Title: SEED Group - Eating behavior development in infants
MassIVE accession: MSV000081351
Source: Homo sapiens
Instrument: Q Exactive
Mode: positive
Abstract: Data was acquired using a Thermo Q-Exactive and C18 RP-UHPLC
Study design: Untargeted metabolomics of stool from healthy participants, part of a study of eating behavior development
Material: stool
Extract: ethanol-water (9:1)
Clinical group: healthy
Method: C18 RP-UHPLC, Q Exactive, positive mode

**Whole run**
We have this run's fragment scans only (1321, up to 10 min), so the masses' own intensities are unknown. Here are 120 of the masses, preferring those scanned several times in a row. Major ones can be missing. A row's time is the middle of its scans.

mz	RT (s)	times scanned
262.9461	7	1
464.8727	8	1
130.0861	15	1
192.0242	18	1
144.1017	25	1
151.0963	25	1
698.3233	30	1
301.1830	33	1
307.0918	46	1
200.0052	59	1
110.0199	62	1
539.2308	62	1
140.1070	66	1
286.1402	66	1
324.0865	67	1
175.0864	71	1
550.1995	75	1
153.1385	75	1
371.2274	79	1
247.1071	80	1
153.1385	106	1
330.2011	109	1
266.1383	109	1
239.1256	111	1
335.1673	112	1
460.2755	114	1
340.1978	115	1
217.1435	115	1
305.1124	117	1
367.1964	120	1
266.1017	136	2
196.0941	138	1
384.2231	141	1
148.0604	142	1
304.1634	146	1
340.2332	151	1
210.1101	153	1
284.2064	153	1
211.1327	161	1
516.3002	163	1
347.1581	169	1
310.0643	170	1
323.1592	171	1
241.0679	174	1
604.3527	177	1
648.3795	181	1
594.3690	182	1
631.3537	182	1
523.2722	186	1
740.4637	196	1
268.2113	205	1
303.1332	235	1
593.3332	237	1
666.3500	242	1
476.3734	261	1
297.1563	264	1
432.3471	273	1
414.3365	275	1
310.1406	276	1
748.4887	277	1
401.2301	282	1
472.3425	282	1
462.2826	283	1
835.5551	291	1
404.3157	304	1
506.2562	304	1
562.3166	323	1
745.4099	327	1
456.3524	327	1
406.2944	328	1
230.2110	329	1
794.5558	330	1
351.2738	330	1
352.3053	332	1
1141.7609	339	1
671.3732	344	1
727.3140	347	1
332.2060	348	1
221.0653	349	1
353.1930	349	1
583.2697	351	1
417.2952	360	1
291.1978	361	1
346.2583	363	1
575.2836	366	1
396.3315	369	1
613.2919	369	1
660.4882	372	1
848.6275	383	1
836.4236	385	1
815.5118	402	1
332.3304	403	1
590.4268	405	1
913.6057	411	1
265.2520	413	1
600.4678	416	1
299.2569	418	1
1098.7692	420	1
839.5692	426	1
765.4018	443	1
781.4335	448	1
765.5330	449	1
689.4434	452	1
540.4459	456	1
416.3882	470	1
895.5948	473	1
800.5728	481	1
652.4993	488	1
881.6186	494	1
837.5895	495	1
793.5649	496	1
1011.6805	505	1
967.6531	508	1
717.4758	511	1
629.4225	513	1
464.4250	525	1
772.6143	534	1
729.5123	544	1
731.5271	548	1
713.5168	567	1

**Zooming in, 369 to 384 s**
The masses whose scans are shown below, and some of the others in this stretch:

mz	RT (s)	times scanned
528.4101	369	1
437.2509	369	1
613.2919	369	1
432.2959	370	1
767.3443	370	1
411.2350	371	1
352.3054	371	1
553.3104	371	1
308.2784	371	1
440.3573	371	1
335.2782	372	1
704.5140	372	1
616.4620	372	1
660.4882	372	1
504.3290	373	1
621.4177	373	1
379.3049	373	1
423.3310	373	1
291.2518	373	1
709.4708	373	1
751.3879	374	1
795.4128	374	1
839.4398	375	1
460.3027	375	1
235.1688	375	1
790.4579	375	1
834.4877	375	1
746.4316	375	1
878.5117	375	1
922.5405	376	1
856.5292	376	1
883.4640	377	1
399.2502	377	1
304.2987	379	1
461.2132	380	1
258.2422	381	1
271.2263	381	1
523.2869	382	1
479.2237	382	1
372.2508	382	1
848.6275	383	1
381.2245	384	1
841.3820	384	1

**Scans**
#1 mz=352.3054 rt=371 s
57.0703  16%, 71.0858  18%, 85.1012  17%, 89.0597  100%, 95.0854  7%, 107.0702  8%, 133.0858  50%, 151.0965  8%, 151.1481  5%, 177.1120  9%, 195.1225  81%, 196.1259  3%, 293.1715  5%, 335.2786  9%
[M+NH4]+ of C18H38O5; a weak lead is 2-[2-[2-(2-decoxyethoxy)ethoxy]ethoxy]ethanol, CCCCCCCCCCOCCOCCOCCOCCO or something close to it. (p = 0.57). Likely class: Organooxygen compounds.
Fragment ions: 335.2786: C18H39O5+ loss of NH3; 195.1225: C8H19O5+; 151.1481: C11H19+; 151.0965: C6H15O4+; 107.0702: C4H11O3+; 95.0854: C7H11+; 85.1012: C6H13+; 71.0858: C5H11+; 57.0703: C4H9+

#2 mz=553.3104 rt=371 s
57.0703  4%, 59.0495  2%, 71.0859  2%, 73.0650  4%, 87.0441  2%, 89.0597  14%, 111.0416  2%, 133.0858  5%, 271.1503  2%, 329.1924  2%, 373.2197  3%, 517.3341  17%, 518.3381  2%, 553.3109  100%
Mass differences fit HCl to 517.3341. Low-mass fragments fit 89.0597 C4H9O2+, 87.0441 C4H7O2+, 73.0650 C4H9O+, 71.0859 C5H11+, 59.0495 C3H7O+, 57.0703 C4H9+. Commonly read as 89.0597 (polyethylene glycol unit), though other structures fit.

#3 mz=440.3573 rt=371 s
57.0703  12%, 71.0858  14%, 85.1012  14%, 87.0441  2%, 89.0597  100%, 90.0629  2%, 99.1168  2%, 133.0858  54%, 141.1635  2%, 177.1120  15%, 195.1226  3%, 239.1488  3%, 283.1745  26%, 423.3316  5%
[M+NH4]+ of C22H46O7; a weak lead is CCCCCCCCCCOCCOCCOCCOCCOCCOCCO or something close to it. (p = 0.63). Likely class: Organooxygen compounds.
Fragment ions: 423.3316: C22H47O7+ loss of NH3; 283.1745: C12H27O7+; 177.1120: C8H17O4+; 89.0597: C4H9O2+; 85.1012: C6H13+; 71.0858: C5H11+; 57.0703: C4H9+

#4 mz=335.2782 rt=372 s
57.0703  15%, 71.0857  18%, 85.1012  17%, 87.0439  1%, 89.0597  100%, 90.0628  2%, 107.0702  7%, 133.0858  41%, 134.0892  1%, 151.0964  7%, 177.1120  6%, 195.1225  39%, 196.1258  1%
Elutes with scan 1, and the two masses fit one molecule, C18H38O5, as [M+NH4]+ there and [M+H]+ here. [M+H]+ of C18H38O5; a weak lead is 2-[2-[2-(2-decoxyethoxy)ethoxy]ethoxy]ethanol, CCCCCCCCCCOCCOCCOCCOCCO or something close to it. (p = 0.70).
Fragment ions: 195.1225: C8H19O5+; 151.0964: C6H15O4+; 107.0702: C4H11O3+; 85.1012: C6H13+; 71.0857: C5H11+; 57.0703: C4H9+

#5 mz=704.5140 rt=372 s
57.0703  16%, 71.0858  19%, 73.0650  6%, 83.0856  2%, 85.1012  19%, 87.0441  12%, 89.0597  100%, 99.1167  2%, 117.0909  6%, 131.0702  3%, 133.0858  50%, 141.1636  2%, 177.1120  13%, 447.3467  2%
[M+NH4]+ of C34H70O13; a weak lead is CCCCCCCCCCOCCOCCOCCOCCOCCOCCOCCOCCOCCOCCOCCOCCO or something close to it. (p = 0.58). Likely class: Organooxygen compounds.
Fragment ions: 177.1120: C8H17O4+; 117.0909: C6H13O2+; 89.0597: C4H9O2+; 87.0441: C4H7O2+; 85.1012: C6H13+; 73.0650: C4H9O+; 71.0858: C5H11+; 57.0703: C4H9+

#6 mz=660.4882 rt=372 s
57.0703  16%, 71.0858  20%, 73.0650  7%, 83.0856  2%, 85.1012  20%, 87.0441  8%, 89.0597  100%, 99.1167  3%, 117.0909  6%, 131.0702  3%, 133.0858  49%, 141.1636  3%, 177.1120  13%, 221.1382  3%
[M+NH4]+ of C32H66O12; a weak lead is CCCCCCCCCCOCCOCCOCCOCCOCCOCCOCCOCCOCCOCCOCCO or something close to it. (p = 0.61). Likely class: Organooxygen compounds.
Fragment ions: 177.1120: C8H17O4+; 117.0909: C6H13O2+; 89.0597: C4H9O2+; 87.0441: C4H7O2+; 85.1012: C6H13+; 73.0650: C4H9O+; 71.0858: C5H11+; 57.0703: C4H9+

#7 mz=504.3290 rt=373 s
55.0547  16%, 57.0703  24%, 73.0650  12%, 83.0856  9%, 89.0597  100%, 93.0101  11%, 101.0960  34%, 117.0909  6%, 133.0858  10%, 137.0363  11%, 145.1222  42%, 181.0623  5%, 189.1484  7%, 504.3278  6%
Low-mass fragments fit 89.0597 C4H9O2+, 83.0856 C6H11+, 73.0650 C4H9O+, 57.0703 C4H9+, 55.0547 C4H7+. Commonly read as 89.0597 (polyethylene glycol unit), though other structures fit.

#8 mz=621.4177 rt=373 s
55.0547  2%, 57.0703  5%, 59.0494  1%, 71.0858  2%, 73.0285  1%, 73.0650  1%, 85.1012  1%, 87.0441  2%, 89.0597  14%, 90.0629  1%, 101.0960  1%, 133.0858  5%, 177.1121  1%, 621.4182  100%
[M+Na]+ of C30H62O11; a weak lead is CCCCCCCCCCOCCOCCOCCOCCOCCOCCOCCOCCOCCOCCO or something close to it. (p = 0.57).
Fragment ions: 621.4182: precursor; 177.1121: C8H17O4+; 101.0960: C6H13O+; 89.0597: C4H9O2+; 87.0441: C4H7O2+; 85.1012: C6H13+; 73.0650: C4H9O+; 73.0285: C3H5O2+; 71.0858: C5H11+; 59.0494: C3H7O+; 57.0703: C4H9+; 55.0547: C4H7+

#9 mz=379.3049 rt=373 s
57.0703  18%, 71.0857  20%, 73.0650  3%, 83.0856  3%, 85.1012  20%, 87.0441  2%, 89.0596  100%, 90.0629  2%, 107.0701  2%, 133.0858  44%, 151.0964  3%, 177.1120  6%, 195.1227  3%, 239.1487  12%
[M+H]+ of C20H42O6; a weak lead is 2-[2-[2-[2-(2-decoxyethoxy)ethoxy]ethoxy]ethoxy]ethanol, CCCCCCCCCCOCCOCCOCCOCCOCCO or something close to it. (p = 0.63). Likely class: Organooxygen compounds.
Fragment ions: 239.1487: C10H23O6+; 177.1120: C8H17O4+; 89.0596: C4H9O2+; 85.1012: C6H13+; 71.0857: C5H11+; 57.0703: C4H9+

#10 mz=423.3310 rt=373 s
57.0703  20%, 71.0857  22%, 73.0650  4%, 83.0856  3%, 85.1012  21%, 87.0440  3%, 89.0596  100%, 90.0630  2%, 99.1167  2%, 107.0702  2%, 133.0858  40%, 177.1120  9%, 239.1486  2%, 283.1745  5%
Appears at about the same time as scan 3, and together they fit one molecule, C22H46O7, as [M+NH4]+ there and [M+H]+ here. [M+H]+ of C22H46O7; a weak lead is CCCCCCCCCCOCCOCCOCCOCCOCCOCCO or something close to it. (p = 0.60). Likely class: Organooxygen compounds.
Fragment ions: 283.1745: C12H27O7+; 177.1120: C8H17O4+; 89.0596: C4H9O2+; 85.1012: C6H13+; 71.0857: C5H11+; 57.0703: C4H9+

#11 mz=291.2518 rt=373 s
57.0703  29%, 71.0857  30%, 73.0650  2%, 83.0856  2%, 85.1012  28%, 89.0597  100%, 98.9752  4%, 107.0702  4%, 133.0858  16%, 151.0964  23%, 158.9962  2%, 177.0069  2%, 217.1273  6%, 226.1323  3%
[M+H]+ of C16H34O4; a weak lead is 2-[2-(2-decoxyethoxy)ethoxy]ethanol, CCCCCCCCCCOCCOCCOCCO or something close to it. (p = 0.54).
Fragment ions: 151.0964: C6H15O4+; 107.0702: C4H11O3+; 85.1012: C6H13+; 71.0857: C5H11+; 57.0703: C4H9+

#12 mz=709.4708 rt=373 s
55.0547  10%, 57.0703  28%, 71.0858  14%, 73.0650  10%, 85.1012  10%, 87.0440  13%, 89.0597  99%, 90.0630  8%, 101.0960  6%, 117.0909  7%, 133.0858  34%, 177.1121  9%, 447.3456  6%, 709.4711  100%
Elutes with scan 5, and together they fit one molecule, C34H70O13, as [M+NH4]+ there and [M+Na]+ here. That would make the ion C34H70NaO13+.
Fragment ions: 709.4711: precursor; 177.1121: C8H17O4+; 117.0909: C6H13O2+; 101.0960: C6H13O+; 89.0597: C4H9O2+; 87.0440: C4H7O2+; 85.1012: C6H13+; 73.0650: C4H9O+; 71.0858: C5H11+; 57.0703: C4H9+; 55.0547: C4H7+

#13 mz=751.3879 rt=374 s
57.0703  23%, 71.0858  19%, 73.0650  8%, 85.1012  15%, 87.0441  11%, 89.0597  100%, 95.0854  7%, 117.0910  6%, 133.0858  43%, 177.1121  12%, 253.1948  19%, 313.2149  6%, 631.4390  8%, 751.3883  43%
Tentative formulas, best first: C39H59O14+, score 0.69. Top candidate: [M+H]+ of C39H58O14. Assuming C39H59O14+: assigned ions: 313.2149 C21H29O2+, 253.1948 C19H25+, 177.1121 C8H17O4+, 117.0910 C6H13O2+, 95.0854 C7H11+, 89.0597 C4H9O2+, 87.0441 C4H7O2+, 85.1012 C6H13+, 73.0650 C4H9O+, 71.0858 C5H11+, 57.0703 C4H9+.

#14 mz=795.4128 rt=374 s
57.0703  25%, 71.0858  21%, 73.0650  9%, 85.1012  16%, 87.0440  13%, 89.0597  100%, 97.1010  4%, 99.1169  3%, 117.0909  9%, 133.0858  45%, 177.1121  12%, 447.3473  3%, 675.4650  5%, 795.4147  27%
Low-mass fragments fit 89.0597 C4H9O2+, 87.0440 C4H7O2+, 85.1012 C6H13+, 73.0650 C4H9O+, 71.0858 C5H11+, 57.0703 C4H9+. Commonly read as 89.0597 (polyethylene glycol unit), though other structures fit.

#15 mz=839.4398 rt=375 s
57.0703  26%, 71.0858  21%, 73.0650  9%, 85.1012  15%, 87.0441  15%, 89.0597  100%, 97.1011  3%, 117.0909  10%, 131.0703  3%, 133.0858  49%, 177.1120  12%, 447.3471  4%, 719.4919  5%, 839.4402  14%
Low-mass fragments fit 89.0597 C4H9O2+, 87.0441 C4H7O2+, 85.1012 C6H13+, 73.0650 C4H9O+, 71.0858 C5H11+, 57.0703 C4H9+. Commonly read as 89.0597 (polyethylene glycol unit), though other structures fit.

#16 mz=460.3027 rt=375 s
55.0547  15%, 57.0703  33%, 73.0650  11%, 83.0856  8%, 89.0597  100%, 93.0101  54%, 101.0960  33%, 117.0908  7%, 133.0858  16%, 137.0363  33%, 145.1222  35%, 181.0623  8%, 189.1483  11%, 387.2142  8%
Tentative formulas, best first: C20H47NO8P+, score 0.11. Low-mass fragments fit 89.0597 C4H9O2+, 83.0856 C6H11+, 73.0650 C4H9O+, 57.0703 C4H9+, 55.0547 C4H7+. Commonly read as 89.0597 (polyethylene glycol unit), though other structures fit.

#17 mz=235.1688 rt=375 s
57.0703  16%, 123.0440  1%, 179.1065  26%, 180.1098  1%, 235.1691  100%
[M+H]+ of C15H22O2, probably 3,5-Ditert-butyl-4-hydroxybenzaldehyde, CC(C)(C)c1cc(C=O)cc(C(C)(C)C)c1O. (p = 0.88).
Candidates for C15H22O2 [M+H]+, with the chance of each: 3,5-Ditert-butyl-4-hydroxybenzaldehyde, CC(C)(C)c1cc(C=O)cc(C(C)(C)C)c1O (88%); 3,5-Di-tert-butylsalicylaldehyde, CC(C)(C)c1cc(C=O)c(O)c(C(C)(C)C)c1 (6%); not listed (6%)
Fragment ions: 235.1691: precursor; 179.1065: C11H15O2+ loss of C4H8; 123.0440: C7H7O2+; 57.0703: C4H9+

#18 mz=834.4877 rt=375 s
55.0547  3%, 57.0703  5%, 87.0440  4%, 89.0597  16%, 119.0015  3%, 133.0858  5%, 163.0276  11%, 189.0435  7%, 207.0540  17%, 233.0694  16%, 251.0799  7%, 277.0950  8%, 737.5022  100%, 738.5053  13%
Low-mass fragments fit 89.0597 C4H9O2+, 57.0703 C4H9+. Commonly read as 89.0597 (polyethylene glycol unit), though other structures fit.

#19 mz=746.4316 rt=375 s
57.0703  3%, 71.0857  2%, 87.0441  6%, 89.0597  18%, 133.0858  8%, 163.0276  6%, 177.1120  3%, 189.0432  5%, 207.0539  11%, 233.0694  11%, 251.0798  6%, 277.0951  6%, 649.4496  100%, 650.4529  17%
Low-mass fragments fit 89.0597 C4H9O2+, 87.0441 C4H7O2+. Commonly read as 89.0597 (polyethylene glycol unit), though other structures fit.

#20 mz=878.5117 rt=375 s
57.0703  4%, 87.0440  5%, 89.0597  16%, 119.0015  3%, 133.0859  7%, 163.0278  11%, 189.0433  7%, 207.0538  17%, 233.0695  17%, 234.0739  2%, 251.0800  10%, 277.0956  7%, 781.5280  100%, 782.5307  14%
Low-mass fragments fit 89.0597 C4H9O2+. Commonly read as 89.0597 (polyethylene glycol unit), though other structures fit.

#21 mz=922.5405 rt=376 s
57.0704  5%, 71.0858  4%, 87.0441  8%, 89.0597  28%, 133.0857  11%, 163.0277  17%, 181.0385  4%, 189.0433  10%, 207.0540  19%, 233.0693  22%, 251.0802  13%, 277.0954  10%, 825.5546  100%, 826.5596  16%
Ion formula probably C40H85NNaO18S+. This ion alone may not settle the call. (p = 0.61).
Fragment ions: 825.5546: C40H82NaO15+ loss of H3NO3S; 89.0597: C4H9O2+; 87.0441: C4H7O2+; 71.0858: C5H11+; 57.0704: C4H9+

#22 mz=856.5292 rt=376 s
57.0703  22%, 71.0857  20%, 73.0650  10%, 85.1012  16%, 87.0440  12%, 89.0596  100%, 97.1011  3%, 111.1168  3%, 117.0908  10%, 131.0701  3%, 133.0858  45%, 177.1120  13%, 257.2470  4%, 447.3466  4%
[M+NH4]+ of C38H78O17S; a weak lead is CCCCCCCCCCCCOCCOCCOCCOCCOCCOCCOCCOCCOCCOCCOCCOCCOCCOS(=O)(=O)O or something close to it. (p = 0.51).
Fragment ions: 177.1120: C8H17O4+; 117.0908: C6H13O2+; 89.0596: C4H9O2+; 87.0440: C4H7O2+; 85.1012: C6H13+; 73.0650: C4H9O+; 71.0857: C5H11+; 57.0703: C4H9+

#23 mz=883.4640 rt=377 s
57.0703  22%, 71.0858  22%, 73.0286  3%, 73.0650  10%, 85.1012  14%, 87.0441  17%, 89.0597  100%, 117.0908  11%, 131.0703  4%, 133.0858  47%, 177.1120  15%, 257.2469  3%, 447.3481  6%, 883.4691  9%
Comes out with scan 22, and the two masses fit one molecule, C38H78O17S, as [M+NH4]+ there and [M+2Na-H]+ here. From this scan alone: Low-mass fragments fit 89.0597 C4H9O2+, 87.0441 C4H7O2+, 85.1012 C6H13+, 73.0650 C4H9O+, 71.0858 C5H11+, 57.0703 C4H9+. Commonly read as 89.0597 (polyethylene glycol unit), though other structures fit.

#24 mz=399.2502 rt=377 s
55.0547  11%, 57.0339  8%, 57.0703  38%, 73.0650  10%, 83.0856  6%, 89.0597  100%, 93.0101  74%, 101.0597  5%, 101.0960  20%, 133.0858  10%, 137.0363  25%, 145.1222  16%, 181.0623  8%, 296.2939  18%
Ion formula probably C18H40O7P+. (p = 0.59).
Candidates for C18H39O7P [M+H]+, with the chance of each: CCCCOCCOP(OCCOCCCC)OCCOCCCCO (in silico) (9%); 2-[2-(2-dodecoxyethoxy)ethoxy]ethyl dihydrogen phosphate, CCCCCCCCCCCCOCCOCCOCCOP(=O)(O)O (8%); Tri(butoxyethyl)phosphate, CCCCOCCOP(=O)(OCCOCCCC)OCCOCCCC (3%); not listed (80%)
Fragment ions: 181.0623: C6H14O4P+; 145.1222: C8H17O2+; 137.0363: C4H10O3P+; 101.0960: C6H13O+; 101.0597: C5H9O2+; 89.0597: C4H9O2+; 83.0856: C6H11+; 73.0650: C4H9O+; 57.0703: C4H9+; 57.0339: C3H5O+; 55.0547: C4H7+

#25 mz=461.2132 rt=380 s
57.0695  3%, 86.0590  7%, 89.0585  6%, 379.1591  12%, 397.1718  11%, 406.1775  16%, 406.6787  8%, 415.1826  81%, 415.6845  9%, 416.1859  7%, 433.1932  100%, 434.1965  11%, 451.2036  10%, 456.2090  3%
Not annotated.

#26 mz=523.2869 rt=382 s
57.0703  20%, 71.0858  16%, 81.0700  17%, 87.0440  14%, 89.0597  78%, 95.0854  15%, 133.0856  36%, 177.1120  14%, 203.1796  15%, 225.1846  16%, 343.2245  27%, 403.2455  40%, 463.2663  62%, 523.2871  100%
Likely formula C26H44O9 ([M+Na]+, ion C26H44NaO9+). (p = 0.86).
Fragment ions: 523.2871: precursor; 463.2663: C24H40NaO7+ loss of C2H4O2; 343.2245: C20H32NaO3+; 225.1846: C14H25O2+; 203.1796: C15H23+; 177.1120: C8H17O4+; 95.0854: C7H11+; 89.0597: C4H9O2+; 87.0440: C4H7O2+; 81.0700: C6H9+; 71.0858: C5H11+; 57.0703: C4H9+

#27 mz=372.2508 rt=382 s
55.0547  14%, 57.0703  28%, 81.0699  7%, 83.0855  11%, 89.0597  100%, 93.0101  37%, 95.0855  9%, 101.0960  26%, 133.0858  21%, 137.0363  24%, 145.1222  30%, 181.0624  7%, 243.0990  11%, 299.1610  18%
Low-mass fragments fit 145.1222 C8H17O2+, 95.0855 C7H11+, 89.0597 C4H9O2+, 83.0855 C6H11+, 81.0699 C6H9+, 57.0703 C4H9+, 55.0547 C4H7+. Commonly read as 89.0597 (polyethylene glycol unit), though other structures fit.

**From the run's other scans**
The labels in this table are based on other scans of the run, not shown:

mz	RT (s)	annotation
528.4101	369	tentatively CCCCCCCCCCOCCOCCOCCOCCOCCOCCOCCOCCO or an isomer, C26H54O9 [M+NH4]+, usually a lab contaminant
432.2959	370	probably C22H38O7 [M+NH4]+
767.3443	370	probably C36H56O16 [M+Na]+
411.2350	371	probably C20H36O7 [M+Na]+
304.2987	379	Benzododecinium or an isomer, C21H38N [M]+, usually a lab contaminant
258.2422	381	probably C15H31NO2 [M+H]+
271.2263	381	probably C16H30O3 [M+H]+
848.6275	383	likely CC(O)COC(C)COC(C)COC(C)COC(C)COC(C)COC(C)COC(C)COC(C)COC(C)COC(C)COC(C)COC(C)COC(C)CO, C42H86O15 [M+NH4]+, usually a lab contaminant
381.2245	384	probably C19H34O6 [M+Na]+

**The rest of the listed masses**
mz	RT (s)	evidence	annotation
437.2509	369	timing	probably [M+Na]+ of the molecule that gives 432.2959 (C22H38O7)
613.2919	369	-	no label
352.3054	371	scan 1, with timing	probably [M+NH4]+ of the molecule that gives 335.2782 (C18H38O5), usually a lab contaminant
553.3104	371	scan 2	no label
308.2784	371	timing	probably [M+NH4]+ of the molecule that gives 291.2518 (tentatively 2-[2-(2-decoxyethoxy)ethoxy]ethanol or an isomer), usually a lab contaminant
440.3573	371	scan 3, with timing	probably [M+NH4]+ of the molecule that gives 423.3310 (tentatively CCCCCCCCCCOCCOCCOCCOCCOCCOCCO or an isomer), usually a lab contaminant
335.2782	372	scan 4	tentatively 2-[2-[2-(2-decoxyethoxy)ethoxy]ethoxy]ethanol or an isomer, C18H38O5 [M+H]+, usually a lab contaminant
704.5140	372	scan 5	tentatively CCCCCCCCCCOCCOCCOCCOCCOCCOCCOCCOCCOCCOCCOCCOCCO or an isomer, C34H70O13 [M+NH4]+, usually a lab contaminant
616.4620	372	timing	probably [M+NH4]+ of the molecule that gives 621.4177 (tentatively CCCCCCCCCCOCCOCCOCCOCCOCCOCCOCCOCCOCCOCCO or an isomer), usually a lab contaminant
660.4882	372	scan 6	tentatively CCCCCCCCCCOCCOCCOCCOCCOCCOCCOCCOCCOCCOCCOCCO or an isomer, C32H66O12 [M+NH4]+, usually a lab contaminant
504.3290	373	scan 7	no label
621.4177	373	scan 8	tentatively CCCCCCCCCCOCCOCCOCCOCCOCCOCCOCCOCCOCCOCCO or an isomer, C30H62O11 [M+Na]+, usually a lab contaminant
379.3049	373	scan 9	tentatively 2-[2-[2-[2-(2-decoxyethoxy)ethoxy]ethoxy]ethoxy]ethanol or an isomer, C20H42O6 [M+H]+, usually a lab contaminant
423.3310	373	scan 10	tentatively CCCCCCCCCCOCCOCCOCCOCCOCCOCCO or an isomer, C22H46O7 [M+H]+, usually a lab contaminant
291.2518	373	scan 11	tentatively 2-[2-(2-decoxyethoxy)ethoxy]ethanol or an isomer, C16H34O4 [M+H]+, usually a lab contaminant
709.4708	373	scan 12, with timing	probably [M+Na]+ of the molecule that gives 704.5140 (C34H70O13), usually a lab contaminant
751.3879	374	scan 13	no label
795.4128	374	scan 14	no label
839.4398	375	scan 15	no label
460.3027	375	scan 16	no label
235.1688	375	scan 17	likely 3,5-Ditert-butyl-4-hydroxybenzaldehyde, C15H22O2 [M+H]+, usually a lab contaminant
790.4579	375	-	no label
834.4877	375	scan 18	no label
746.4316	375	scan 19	no label
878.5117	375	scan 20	no label
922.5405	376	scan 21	tentatively C40H85NNaO18S+
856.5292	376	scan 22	tentatively CCCCCCCCCCCCOCCOCCOCCOCCOCCOCCOCCOCCOCCOCCOCCOCCOCCOS(=O)(=O)O or an isomer, C38H78O17S [M+NH4]+, usually a lab contaminant
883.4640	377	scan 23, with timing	probably [M+2Na-H]+ of the molecule that gives 856.5292 (C38H78O17S), usually a lab contaminant
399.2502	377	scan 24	tentatively C18H40O7P+
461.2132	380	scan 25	no label
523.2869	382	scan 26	probably C26H44O9 [M+Na]+
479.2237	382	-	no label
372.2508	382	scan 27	no label
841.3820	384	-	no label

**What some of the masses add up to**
- At 370 s, 2 masses probably come from one molecule, C22H38O7: 432.2959 [M+NH4]+ and 437.2509 [M+Na]+.
- At 372 s, 2 masses probably come from one molecule, tentatively 2-[2-[2-(2-decoxyethoxy)ethoxy]ethoxy]ethanol or an isomer (C18H38O5), usually a lab contaminant: 335.2782 [M+H]+ and 352.3054 [M+NH4]+.
- At 372 s, 2 masses probably come from one molecule, tentatively CCCCCCCCCCOCCOCCOCCOCCOCCOCCOCCOCCOCCOCCOCCOCCO or an isomer (C34H70O13), usually a lab contaminant: 704.5140 [M+NH4]+ and 709.4708 [M+Na]+.
- At 373 s, 2 masses probably come from one molecule, tentatively CCCCCCCCCCOCCOCCOCCOCCOCCOCCOCCOCCOCCOCCO or an isomer (C30H62O11), usually a lab contaminant: 621.4177 [M+Na]+ and 616.4620 [M+NH4]+.
- At 373 s, 2 masses probably come from one molecule, tentatively CCCCCCCCCCOCCOCCOCCOCCOCCOCCO or an isomer (C22H46O7), usually a lab contaminant: 423.3310 [M+H]+ and 440.3573 [M+NH4]+.
- At 373 s, 2 masses probably come from one molecule, tentatively 2-[2-(2-decoxyethoxy)ethoxy]ethanol or an isomer (C16H34O4), usually a lab contaminant: 291.2518 [M+H]+ and 308.2784 [M+NH4]+.
- At 376 s, 2 masses probably come from one molecule, tentatively CCCCCCCCCCCCOCCOCCOCCOCCOCCOCCOCCOCCOCCOCCOCCOCCOCCOS(=O)(=O)O or an isomer (C38H78O17S), usually a lab contaminant: 856.5292 [M+NH4]+ and 883.4640 [M+2Na-H]+.